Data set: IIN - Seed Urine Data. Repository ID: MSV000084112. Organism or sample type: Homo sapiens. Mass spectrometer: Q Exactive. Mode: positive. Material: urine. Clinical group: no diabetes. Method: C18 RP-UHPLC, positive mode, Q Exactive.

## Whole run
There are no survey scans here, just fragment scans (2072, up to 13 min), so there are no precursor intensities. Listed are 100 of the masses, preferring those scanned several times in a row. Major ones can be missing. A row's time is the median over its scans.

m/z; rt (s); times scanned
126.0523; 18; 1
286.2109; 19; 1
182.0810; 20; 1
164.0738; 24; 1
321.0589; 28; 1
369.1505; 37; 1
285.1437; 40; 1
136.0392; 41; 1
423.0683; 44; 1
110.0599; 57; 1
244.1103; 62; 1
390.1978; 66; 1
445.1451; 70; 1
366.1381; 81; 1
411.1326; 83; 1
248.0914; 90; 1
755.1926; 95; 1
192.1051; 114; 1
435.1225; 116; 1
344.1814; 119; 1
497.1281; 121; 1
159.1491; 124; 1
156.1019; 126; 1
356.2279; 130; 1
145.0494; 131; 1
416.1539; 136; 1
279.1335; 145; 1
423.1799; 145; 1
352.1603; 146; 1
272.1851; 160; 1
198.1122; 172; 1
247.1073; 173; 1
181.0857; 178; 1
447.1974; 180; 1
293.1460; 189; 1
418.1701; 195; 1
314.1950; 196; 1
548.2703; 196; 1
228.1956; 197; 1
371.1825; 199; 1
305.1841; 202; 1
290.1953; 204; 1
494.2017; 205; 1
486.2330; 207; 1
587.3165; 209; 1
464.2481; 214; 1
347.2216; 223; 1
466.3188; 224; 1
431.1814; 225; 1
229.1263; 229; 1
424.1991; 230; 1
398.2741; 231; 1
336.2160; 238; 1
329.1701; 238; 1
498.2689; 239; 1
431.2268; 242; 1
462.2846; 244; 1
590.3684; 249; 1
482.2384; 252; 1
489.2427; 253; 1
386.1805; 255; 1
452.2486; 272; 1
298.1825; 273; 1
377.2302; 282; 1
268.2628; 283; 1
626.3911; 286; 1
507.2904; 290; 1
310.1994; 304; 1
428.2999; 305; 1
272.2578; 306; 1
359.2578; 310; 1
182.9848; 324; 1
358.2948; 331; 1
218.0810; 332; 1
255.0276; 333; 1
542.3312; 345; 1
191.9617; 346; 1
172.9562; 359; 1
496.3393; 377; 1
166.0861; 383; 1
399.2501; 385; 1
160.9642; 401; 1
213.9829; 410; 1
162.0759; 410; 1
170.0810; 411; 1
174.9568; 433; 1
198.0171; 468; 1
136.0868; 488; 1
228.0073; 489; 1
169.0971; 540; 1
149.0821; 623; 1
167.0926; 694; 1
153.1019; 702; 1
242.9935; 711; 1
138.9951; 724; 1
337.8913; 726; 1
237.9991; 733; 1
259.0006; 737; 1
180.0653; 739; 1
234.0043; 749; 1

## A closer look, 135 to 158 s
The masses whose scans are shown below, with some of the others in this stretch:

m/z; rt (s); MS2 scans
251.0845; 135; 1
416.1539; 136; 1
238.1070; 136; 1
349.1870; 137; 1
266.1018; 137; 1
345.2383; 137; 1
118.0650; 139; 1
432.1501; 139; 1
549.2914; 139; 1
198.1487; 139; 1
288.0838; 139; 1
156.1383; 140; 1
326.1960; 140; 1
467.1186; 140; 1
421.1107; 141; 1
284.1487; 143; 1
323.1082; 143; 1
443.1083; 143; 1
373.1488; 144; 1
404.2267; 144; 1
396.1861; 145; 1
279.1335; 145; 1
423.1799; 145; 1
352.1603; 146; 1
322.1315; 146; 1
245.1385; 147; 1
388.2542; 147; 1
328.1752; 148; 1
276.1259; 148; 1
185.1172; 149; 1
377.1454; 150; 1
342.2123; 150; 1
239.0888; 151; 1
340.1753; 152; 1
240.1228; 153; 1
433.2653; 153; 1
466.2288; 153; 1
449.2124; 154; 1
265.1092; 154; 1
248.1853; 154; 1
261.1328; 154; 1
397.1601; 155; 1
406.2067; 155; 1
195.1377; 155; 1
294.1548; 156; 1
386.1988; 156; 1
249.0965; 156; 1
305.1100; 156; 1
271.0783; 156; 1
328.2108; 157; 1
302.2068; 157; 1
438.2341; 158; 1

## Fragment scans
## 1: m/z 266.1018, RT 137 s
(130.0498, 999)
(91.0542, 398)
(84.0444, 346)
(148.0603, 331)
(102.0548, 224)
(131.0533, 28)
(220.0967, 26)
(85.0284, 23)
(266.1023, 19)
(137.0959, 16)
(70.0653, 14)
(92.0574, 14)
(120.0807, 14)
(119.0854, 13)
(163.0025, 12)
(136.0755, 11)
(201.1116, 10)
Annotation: C13H15NO5, seen as [M+H]+. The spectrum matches N-Phenylacetylglutamic acid, O=C(O)CCC(NC(=O)Cc1ccccc1)C(=O)O (MSI level 2). Class: Organic acids and derivatives / Carboxylic acids and derivatives.
Assigned peaks: 266.1023 C13H16NO5+ (precursor); 220.0967 C12H14NO3+ (CH2O2 lost); 148.0603 C5H10NO4+ from *NC(CCC(=O)O)C(=O)O; 130.0498 C5H8NO3+ (C8H8O2 lost); 102.0548 C4H8NO2+ (C9H8O3 lost); 91.0542 C7H7+ benzyl/tropylium; 85.0284 C4H5O2+ (C9H11NO3 lost); 84.0444 C4H6NO+ (C9H10O4 lost)

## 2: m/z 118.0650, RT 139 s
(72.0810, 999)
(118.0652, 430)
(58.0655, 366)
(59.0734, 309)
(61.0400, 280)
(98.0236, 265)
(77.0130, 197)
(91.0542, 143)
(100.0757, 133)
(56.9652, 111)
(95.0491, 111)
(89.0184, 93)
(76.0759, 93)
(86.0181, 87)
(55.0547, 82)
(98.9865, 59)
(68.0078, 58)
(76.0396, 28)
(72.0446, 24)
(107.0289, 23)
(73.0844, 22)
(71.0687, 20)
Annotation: Best ion formula, uncertain: C8H8N+.

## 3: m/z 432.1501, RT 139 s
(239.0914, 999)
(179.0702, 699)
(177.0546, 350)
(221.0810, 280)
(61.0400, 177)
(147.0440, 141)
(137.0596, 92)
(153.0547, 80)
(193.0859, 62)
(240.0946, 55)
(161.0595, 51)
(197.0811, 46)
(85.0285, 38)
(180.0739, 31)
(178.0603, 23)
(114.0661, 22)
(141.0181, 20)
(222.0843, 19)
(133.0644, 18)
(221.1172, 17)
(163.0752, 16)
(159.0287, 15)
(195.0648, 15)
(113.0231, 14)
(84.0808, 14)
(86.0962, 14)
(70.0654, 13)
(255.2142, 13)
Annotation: Likely formula C18H22O11 ([M+NH4]+, ion C18H26NO11+). Estimated probability 0.97. Class: Organooxygen compounds.
Assigned peaks: 239.0914 C12H15O5+ (C6H11NO6 lost); 221.0810 C12H13O4+; 197.0811 C10H13O4+; 193.0859 C11H13O3+; 179.0702 C10H11O3+; 177.0546 C10H9O3+; 161.0595 C10H9O2+; 153.0547 C8H9O3+; 147.0440 C9H7O2+; 137.0596 C8H9O2+

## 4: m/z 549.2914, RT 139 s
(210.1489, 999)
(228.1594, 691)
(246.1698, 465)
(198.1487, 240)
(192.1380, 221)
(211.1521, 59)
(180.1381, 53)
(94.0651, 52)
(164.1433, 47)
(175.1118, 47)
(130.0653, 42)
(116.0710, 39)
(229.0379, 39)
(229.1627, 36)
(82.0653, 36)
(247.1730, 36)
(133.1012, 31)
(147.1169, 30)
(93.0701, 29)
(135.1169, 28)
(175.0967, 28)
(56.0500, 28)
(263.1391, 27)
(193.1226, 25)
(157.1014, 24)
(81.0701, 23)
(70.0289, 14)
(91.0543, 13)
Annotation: Low-mass fragments fit 94.0651 C6H8N+. Candidate ion formulas, none certain: C27H41N4O8+ 0.11.

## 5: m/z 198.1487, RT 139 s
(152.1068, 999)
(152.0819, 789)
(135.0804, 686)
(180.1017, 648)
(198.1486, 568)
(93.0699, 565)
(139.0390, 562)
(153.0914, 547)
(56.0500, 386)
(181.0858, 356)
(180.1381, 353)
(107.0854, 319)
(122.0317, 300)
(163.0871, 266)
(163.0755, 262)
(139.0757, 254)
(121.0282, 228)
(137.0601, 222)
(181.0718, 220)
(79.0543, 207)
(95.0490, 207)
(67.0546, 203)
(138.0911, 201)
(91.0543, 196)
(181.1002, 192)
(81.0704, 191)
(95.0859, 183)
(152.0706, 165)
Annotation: The ion is C11H20NO2+. Estimated probability 0.92.
Assigned peaks: 198.1486 C11H20NO2+ (precursor); 180.1381 C11H18NO+ (H2O lost); 153.0914 C9H13O2+ (C2H7N lost); 152.1068 C9H14NO+ (C2H6O lost); 139.0757 C8H11O2+ (C3H9N lost); 138.0911 C8H12NO+ (C3H8O lost); 135.0804 C9H11O+; 107.0854 C8H11+ (C3H9NO2 lost); 95.0859 C7H11+ (C4H9NO2 lost); 95.0490 C6H7O+ (C5H13NO lost); 93.0699 C7H9+ (C4H11NO2 lost); 91.0543 C7H7+; 81.0704 C6H9+ (C5H11NO2 lost); 79.0543 C6H7+ (C5H13NO2 lost); 67.0546 C5H7+ (C6H13NO2 lost); 56.0500 C3H6N+ (C8H14O2 lost)

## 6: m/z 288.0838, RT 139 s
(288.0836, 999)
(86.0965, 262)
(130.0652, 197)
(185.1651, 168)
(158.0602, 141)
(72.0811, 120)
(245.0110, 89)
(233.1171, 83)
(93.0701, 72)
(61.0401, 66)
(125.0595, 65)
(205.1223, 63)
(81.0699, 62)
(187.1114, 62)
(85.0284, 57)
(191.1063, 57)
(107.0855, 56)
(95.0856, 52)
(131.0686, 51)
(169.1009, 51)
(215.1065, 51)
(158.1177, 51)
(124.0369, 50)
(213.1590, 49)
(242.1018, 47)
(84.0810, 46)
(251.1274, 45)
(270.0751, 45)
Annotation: Appears at about the same time as scan 1, and the two masses fit one molecule, C13H15NO5, as [M+H]+ there and [M+Na]+ here. Likely N-Phenylacetylglutamic acid, O=C(O)CCC(NC(=O)Cc1ccccc1)C(=O)O (C13H15NO5, [M+Na]+). A better scan would help confirm this. Estimated probability 0.75.
Chance of each structure for C13H15NO5 [M+Na]+: N-Phenylacetylglutamic acid, O=C(O)CCC(NC(=O)Cc1ccccc1)C(=O)O: 0.75; none of these: 0.25
Assigned peaks: 288.0836 C13H15NNaO5+ (precursor); 191.1063 C12H15O2+ (CNNaO3 lost); 158.0602 C10H8NO+ (C3H7NaO4 lost); 130.0652 C9H8N+ (C4H7NaO5 lost); 125.0595 C7H9O2+ (C6H6NNaO3 lost); 124.0369 C4H7NNaO2+ (C9H8O3 lost); 107.0855 C8H11+ (C5H4NNaO5 lost); 95.0856 C7H11+ (C6H4NNaO5 lost); 93.0701 C7H9+ from *Cc1ccccc1; 86.0965 C5H12N+; 85.0284 C4H5O2+; 84.0810 C5H10N+; 81.0699 C6H9+; 72.0811 C4H10N+

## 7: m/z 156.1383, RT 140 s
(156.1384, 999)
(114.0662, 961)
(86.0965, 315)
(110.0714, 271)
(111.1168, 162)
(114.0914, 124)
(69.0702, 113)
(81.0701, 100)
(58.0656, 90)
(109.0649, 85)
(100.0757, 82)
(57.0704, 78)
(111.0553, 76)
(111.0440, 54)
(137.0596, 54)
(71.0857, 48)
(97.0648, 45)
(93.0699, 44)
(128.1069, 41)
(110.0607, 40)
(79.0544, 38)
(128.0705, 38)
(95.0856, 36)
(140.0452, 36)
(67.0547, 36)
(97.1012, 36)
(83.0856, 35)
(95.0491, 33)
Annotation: The ion is C9H18NO+.

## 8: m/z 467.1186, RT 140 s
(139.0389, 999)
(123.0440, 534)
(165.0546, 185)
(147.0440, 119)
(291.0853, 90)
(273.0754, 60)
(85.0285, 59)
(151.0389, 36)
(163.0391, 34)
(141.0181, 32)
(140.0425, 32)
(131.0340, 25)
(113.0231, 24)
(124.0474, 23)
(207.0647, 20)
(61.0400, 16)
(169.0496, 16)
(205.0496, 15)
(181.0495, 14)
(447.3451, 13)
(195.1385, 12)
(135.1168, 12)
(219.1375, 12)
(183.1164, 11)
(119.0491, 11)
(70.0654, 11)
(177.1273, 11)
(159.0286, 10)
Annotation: Tentatively Epicatechin-7-glucuronide, O=C(O)C1OC(Oc2cc(O)c3c(c2)OC(c2ccc(O)c(O)c2)C(O)C3)C(O)C(O)C1O or a related isomer (C21H22O12, [M+H]+). Estimated probability 0.51. Class: Flavonoids.
Assigned peaks: 291.0853 C15H15O6+ (C6H8O6 lost); 273.0754 C15H13O5+ (C6H10O7 lost); 165.0546 C9H9O3+; 147.0440 C9H7O2+; 139.0389 C7H7O3+; 123.0440 C7H7O2+; 85.0285 C4H5O2+

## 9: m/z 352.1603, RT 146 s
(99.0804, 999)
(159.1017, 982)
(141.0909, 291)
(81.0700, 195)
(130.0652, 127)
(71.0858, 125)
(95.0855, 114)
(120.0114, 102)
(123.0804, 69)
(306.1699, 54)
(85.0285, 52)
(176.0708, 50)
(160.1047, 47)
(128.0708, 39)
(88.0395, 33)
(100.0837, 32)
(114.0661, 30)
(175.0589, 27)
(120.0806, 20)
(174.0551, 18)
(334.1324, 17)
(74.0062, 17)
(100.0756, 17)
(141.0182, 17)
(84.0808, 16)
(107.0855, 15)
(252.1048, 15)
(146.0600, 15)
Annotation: Likely formula C14H22O9 ([M+NH4]+, ion C14H26NO9+). Estimated probability 0.98.
Assigned peaks: 176.0708 C10H10NO2+; 159.1017 C8H15O3+ (C6H11NO6 lost); 141.0909 C8H13O2+; 123.0804 C8H11O+; 99.0804 C6H11O+; 95.0855 C7H11+; 85.0285 C4H5O2+; 81.0700 C6H9+; 71.0858 C5H11+

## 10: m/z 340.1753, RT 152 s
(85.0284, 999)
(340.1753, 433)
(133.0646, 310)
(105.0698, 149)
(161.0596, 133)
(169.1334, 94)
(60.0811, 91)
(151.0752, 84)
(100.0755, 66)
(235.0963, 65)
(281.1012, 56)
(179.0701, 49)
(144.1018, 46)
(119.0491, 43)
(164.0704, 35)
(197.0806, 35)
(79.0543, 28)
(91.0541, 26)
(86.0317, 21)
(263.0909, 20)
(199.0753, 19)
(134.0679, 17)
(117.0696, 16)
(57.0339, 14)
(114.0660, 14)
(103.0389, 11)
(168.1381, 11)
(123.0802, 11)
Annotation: The ion is C17H26NO6+. Estimated probability 1.00. Class: Fatty Acyls.
Assigned peaks: 340.1753 C17H26NO6+ (precursor); 281.1012 C14H17O6+ (C3H9N lost); 235.0963 C13H15O4+ (C4H11NO2 lost); 179.0701 C10H11O3+ (C7H15NO3 lost); 161.0596 C10H9O2+ (C7H17NO4 lost); 151.0752 C9H11O2+ (C8H15NO4 lost); 144.1018 C7H14NO2+ (C10H12O4 lost); 133.0646 C9H9O+; 119.0491 C8H7O+; 105.0698 C8H9+; 100.0755 C5H10NO+; 85.0284 C4H5O2+; 60.0811 C3H10N+

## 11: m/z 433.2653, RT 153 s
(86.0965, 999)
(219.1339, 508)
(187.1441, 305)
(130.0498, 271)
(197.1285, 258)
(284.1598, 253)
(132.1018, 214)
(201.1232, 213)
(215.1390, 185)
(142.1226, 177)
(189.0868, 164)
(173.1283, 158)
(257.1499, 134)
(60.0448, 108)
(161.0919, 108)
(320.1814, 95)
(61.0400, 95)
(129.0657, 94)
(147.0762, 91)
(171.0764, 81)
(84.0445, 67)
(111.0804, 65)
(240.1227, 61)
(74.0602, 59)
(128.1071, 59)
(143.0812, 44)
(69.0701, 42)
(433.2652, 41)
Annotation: Likely formula C19H36N4O7 ([M+H]+, ion C19H37N4O7+). Estimated probability 0.98. Class: Polypeptides.
Assigned peaks: 433.2652 C19H37N4O7+ (precursor); 320.1814 C13H26N3O6+ (C6H11NO lost); 284.1598 C13H22N3O4+ (C6H15NO3 lost); 257.1499 C12H21N2O4+ (C7H16N2O3 lost); 240.1227 C12H18NO4+ (C7H19N3O3 lost); 219.1339 C9H19N2O4+; 215.1390 C10H19N2O3+; 201.1232 C9H17N2O3+; 197.1285 C10H17N2O2+; 189.0868 C7H13N2O4+; 187.1441 C9H19N2O2+; 173.1283 C8H17N2O2+; 171.0764 C7H11N2O3+; 161.0919 C6H13N2O3+; 147.0762 C5H11N2O3+; 143.0812 C6H11N2O2+; 142.1226 C8H16NO+; 132.1018 C6H14NO2+; 130.0498 C5H8NO3+; 129.0657 C5H9N2O2+; 128.1071 C7H14NO+; 111.0804 C7H11O+; 86.0965 C5H12N+; 84.0445 C4H6NO+; 74.0602 C3H8NO+; 69.0701 C5H9+; 60.0448 C2H6NO+

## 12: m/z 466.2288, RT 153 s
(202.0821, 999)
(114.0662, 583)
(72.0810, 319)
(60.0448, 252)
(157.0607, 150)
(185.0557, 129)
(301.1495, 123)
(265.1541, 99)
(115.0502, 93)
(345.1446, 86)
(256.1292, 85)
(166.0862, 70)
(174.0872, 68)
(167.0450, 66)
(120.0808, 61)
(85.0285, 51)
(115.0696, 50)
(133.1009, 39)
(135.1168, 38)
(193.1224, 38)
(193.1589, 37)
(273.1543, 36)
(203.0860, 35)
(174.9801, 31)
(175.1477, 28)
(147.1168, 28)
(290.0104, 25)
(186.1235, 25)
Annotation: Likely formula C21H31N5O7 ([M+H]+, ion C21H32N5O7+). Estimated probability 0.97.
Chance of each structure for C21H31N5O7 [M+H]+: CC(C)C(NC(=O)C(CC(N)=O)NC(=O)C(N)CO)C(=O)NC(Cc1ccccc1)C(=O)O (in silico): 0.22; none of these: 0.78
Assigned peaks: 345.1446 C18H21N2O5+ (C3H11N3O2 lost); 301.1495 C12H21N4O5+ (C9H11NO2 lost); 265.1541 C14H21N2O3+; 256.1292 C11H18N3O4+; 202.0821 C7H12N3O4+; 185.0557 C7H9N2O4+; 174.0872 C6H12N3O3+; 167.0450 C7H7N2O3+; 166.0862 C9H12NO2+; 157.0607 C6H9N2O3+; 120.0808 C8H10N+; 115.0502 C4H7N2O2+; 114.0662 C4H8N3O+; 85.0285 C4H5O2+; 72.0810 C4H10N+; 60.0448 C2H6NO+

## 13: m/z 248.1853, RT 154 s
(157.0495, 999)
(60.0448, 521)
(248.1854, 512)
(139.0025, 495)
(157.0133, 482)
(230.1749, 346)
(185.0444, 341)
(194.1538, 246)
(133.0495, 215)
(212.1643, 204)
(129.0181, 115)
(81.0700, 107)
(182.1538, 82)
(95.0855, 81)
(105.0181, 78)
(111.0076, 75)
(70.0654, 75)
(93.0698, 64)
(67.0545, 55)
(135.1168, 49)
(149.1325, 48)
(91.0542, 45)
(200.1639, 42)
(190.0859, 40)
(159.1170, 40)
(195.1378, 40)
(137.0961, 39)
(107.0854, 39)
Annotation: Best ion formula, uncertain: C12H26NO4+. A better scan would help confirm this. Some main peaks are unassigned, so the spectrum may be mixed.

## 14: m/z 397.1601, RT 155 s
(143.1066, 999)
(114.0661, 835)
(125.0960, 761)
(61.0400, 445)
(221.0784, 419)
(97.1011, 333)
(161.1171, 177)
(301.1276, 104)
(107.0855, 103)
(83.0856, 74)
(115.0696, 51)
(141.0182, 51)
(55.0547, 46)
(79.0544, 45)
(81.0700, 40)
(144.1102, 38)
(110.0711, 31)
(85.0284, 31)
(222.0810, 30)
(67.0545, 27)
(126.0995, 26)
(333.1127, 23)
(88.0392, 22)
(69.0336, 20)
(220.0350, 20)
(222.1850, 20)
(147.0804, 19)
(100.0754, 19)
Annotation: Low-mass fragments fit 161.1171 C8H17O3+, 143.1066 C8H15O2+, 125.0960 C8H13O+, 114.0661 C4H8N3O+, 107.0855 C8H11+, 97.1011 C7H13+, 83.0856 C6H11+.

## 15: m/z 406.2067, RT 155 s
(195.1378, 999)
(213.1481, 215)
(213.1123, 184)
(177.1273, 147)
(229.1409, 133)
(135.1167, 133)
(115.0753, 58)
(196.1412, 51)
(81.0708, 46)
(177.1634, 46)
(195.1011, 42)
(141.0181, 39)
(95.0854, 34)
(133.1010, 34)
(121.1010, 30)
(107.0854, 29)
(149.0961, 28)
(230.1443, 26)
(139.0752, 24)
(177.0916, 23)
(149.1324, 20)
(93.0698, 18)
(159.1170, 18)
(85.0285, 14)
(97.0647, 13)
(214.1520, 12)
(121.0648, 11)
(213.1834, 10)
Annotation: Best ion formula, uncertain: C18H32NO9+. This ion alone may not settle the call. Estimated probability 0.53.
Assigned peaks: 213.1481 C12H21O3+ (C6H11NO6 lost); 213.1123 C11H17O4+ (C7H15NO5 lost); 195.1378 C12H19O2+; 195.1011 C11H15O3+; 177.1634 C13H21+; 177.1273 C12H17O+; 135.1167 C10H15+; 115.0753 C6H11O2+

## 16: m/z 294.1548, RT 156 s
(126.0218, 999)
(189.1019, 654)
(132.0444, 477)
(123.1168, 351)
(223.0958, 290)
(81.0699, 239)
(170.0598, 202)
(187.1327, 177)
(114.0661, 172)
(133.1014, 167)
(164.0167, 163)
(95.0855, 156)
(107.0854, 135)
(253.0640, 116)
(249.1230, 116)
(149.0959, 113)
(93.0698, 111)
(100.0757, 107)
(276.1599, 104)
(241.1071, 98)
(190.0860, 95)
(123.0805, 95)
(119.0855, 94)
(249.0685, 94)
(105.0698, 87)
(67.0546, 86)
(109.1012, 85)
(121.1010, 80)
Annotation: Low-mass fragments fit 114.0661 C4H8N3O+, 100.0757 C5H10NO+, 95.0855 C7H11+, 93.0698 C7H9+, 81.0699 C6H9+, 67.0546 C5H7+.

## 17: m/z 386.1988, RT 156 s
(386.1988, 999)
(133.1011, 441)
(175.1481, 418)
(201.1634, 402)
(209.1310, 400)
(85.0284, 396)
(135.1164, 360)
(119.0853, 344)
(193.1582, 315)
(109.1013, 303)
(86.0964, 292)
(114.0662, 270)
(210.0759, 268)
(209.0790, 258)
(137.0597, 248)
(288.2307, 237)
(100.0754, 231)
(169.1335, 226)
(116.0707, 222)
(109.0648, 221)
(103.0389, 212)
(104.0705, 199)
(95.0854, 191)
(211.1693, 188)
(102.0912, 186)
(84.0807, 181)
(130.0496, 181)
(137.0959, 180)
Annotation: Low-mass fragments fit 169.1335 C9H17N2O+, 137.0959 C9H13O+, 135.1164 C10H15+, 133.1011 C10H13+, 130.0496 C5H8NO3+, 119.0853 C9H11+, 116.0707 C5H10NO2+, 114.0662 C4H8N3O+, 109.1013 C8H13+, 109.0648 C7H9O+, 104.0705 C4H10NO2+, 103.0389 C4H7O3+, 102.0912 C5H12NO+, 95.0854 C7H11+, 86.0964 C5H12N+, 85.0284 C4H5O2+, 84.0807 C5H10N+.

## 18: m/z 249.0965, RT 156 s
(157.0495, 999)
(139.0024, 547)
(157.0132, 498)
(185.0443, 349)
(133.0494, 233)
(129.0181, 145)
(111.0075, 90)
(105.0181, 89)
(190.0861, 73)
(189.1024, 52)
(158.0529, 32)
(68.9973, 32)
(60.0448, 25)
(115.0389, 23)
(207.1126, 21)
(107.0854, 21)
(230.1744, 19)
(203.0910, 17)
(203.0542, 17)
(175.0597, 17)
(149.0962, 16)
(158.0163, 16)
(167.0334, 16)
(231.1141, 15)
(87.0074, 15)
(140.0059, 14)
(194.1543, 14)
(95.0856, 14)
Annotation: Likely formula C10H16O7 ([M+H]+, ion C10H17O7+). Estimated probability 0.99. Class: Carboxylic acids and derivatives.
Assigned peaks: 185.0443 C8H9O5+; 157.0495 C7H9O4+ (C3H8O3 lost); 133.0494 C5H9O4+ (C5H8O3 lost); 129.0181 C5H5O4+ (C5H12O3 lost); 111.0075 C5H3O3+; 105.0181 C3H5O4+ (C7H12O3 lost)

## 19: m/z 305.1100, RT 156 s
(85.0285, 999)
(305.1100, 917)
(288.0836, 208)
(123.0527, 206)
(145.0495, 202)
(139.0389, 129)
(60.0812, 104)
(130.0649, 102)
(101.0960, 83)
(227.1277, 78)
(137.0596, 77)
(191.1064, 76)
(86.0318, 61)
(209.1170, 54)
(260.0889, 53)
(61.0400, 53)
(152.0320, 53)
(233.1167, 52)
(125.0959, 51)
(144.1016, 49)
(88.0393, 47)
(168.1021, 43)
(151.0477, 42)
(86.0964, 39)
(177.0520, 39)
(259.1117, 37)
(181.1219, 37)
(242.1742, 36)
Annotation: Likely formula C13H18N2O5 ([M+Na]+, ion C13H18N2NaO5+). Estimated probability 0.76. Class: Carboxylic acids and derivatives.
Assigned peaks: 305.1100 C13H18N2NaO5+ (precursor); 288.0836 C13H15NNaO5+ (NH3 lost); 260.0889 C12H15NNaO4+ (CH3NO lost); 209.1170 C12H17O3+ (CHN2NaO2 lost); 191.1064 C12H15O2+ (CH3N2NaO3 lost); 168.1021 C9H14NO2+ (C4H4NNaO3 lost); 152.0320 C5H7NNaO3+ (C8H11NO2 lost); 151.0477 C5H8N2NaO2+ (C8H10O3 lost); 145.0495 C6H9O4+ (C7H9N2NaO lost); 144.1016 C7H14NO2+ (C6H4NNaO3 lost); 139.0389 C7H7O3+ (C6H11N2NaO2 lost); 137.0596 C8H9O2+ (C5H9N2NaO3 lost); 130.0649 C9H8N+ (C4H10NNaO5 lost); 125.0959 C8H13O+ (C5H5N2NaO4 lost); 123.0527 C4H8N2NaO+ (C9H10O4 lost); 101.0960 C6H13O+; 88.0393 C3H6NO2+; 85.0285 C4H5O2+; 60.0812 C3H10N+

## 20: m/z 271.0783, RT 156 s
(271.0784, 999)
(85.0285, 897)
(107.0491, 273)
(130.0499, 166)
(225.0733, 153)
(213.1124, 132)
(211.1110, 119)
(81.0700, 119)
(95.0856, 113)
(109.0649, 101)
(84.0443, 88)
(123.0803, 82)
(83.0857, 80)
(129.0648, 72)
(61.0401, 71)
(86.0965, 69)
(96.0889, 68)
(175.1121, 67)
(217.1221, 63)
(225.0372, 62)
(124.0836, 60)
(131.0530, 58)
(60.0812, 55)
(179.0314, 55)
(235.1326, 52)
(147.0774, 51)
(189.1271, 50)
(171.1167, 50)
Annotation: Appears at about the same time as scan 18, and the two masses fit one molecule, C10H16O7, as [M+H]+ there and [M+Na]+ here. So this ion is probably C10H16NaO7+.
Chance of each structure for C10H16O7 [M+Na]+: CCOC(=O)CC(O)(CC(=O)OCC)C(=O)O: 0.26; 5-ethoxy-3-ethoxycarbonyl-3-hydroxy-5-oxopentanoic acid, CCOC(=O)CC(O)(CC(=O)O)C(=O)OCC: 0.12; none of these: 0.62
Assigned peaks: 271.0784 C10H16NaO7+ (precursor); 225.0733 C9H14NaO5+ (CH2O2 lost); 225.0372 C8H10NaO6+ (C2H6O lost); 179.0314 C7H8NaO4+ (C3H8O3 lost); 147.0774 C8H12NaO+ (C2H4O6 lost); 123.0803 C8H11O+ (C2H5NaO6 lost); 109.0649 C7H9O+ (C3H7NaO6 lost); 107.0491 C7H7O+; 95.0856 C7H11+ (C3H5NaO7 lost); 85.0285 C4H5O2+ (C6H11NaO5 lost); 83.0857 C6H11+ (C4H5NaO7 lost); 81.0700 C6H9+ (C4H7NaO7 lost)

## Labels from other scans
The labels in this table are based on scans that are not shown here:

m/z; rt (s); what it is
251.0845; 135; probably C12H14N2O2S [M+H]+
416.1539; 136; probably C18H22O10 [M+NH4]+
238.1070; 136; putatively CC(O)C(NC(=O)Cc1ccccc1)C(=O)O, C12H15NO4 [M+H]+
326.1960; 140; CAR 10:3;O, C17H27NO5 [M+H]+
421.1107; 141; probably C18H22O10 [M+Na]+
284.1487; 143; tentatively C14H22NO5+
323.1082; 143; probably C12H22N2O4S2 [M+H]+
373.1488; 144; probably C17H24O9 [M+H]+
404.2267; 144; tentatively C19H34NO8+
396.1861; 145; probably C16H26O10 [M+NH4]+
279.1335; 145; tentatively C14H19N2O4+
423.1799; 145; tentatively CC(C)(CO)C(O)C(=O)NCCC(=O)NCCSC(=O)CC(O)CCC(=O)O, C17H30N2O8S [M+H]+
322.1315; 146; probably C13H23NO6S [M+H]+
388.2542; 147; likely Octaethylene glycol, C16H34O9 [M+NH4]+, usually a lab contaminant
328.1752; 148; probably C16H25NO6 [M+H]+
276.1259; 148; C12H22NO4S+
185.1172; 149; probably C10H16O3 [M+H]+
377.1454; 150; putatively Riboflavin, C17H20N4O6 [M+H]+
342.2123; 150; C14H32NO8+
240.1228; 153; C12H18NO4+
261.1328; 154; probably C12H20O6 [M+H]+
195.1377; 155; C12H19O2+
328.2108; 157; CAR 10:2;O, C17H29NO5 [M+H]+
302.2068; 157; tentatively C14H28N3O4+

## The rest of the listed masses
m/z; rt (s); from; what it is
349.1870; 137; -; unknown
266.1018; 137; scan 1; putatively N-Phenylacetylglutamic acid, C13H15NO5 [M+H]+
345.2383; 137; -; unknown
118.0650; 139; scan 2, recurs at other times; tentatively C8H8N+ (perhaps background, or a peak's tail)
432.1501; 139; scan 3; probably C18H22O11 [M+NH4]+
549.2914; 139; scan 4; unknown
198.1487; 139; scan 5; C11H20NO2+
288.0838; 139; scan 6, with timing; probably [M+Na]+ of the molecule that gives 266.1018 (putatively N-Phenylacetylglutamic acid)
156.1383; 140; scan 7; probably C9H18NO+
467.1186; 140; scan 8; tentatively Epicatechin-7-glucuronide or an isomer, C21H22O12 [M+H]+
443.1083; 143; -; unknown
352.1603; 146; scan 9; probably C14H22O9 [M+NH4]+
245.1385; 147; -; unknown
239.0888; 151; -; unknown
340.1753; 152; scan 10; C17H26NO6+
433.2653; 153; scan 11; probably C19H36N4O7 [M+H]+
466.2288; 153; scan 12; probably C21H31N5O7 [M+H]+
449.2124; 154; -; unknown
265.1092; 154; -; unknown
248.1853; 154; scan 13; tentatively C12H26NO4+ (the spectrum may be mixed)
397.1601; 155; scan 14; unknown
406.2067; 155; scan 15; tentatively C18H32NO9+
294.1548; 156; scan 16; unknown
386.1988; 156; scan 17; unknown
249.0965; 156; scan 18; probably C10H16O7 [M+H]+
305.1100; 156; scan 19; probably C13H18N2O5 [M+Na]+
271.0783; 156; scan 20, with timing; probably [M+Na]+ of the molecule that gives 249.0965 (C10H16O7)
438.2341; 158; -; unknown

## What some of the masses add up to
- At 137 s, 2 masses probably come from one molecule, putatively N-Phenylacetylglutamic acid (C13H15NO5): 266.1018 [M+H]+ and 288.0838 [M+Na]+.
- At 156 s, 2 masses probably come from one molecule, C10H16O7: 249.0965 [M+H]+ and 271.0783 [M+Na]+.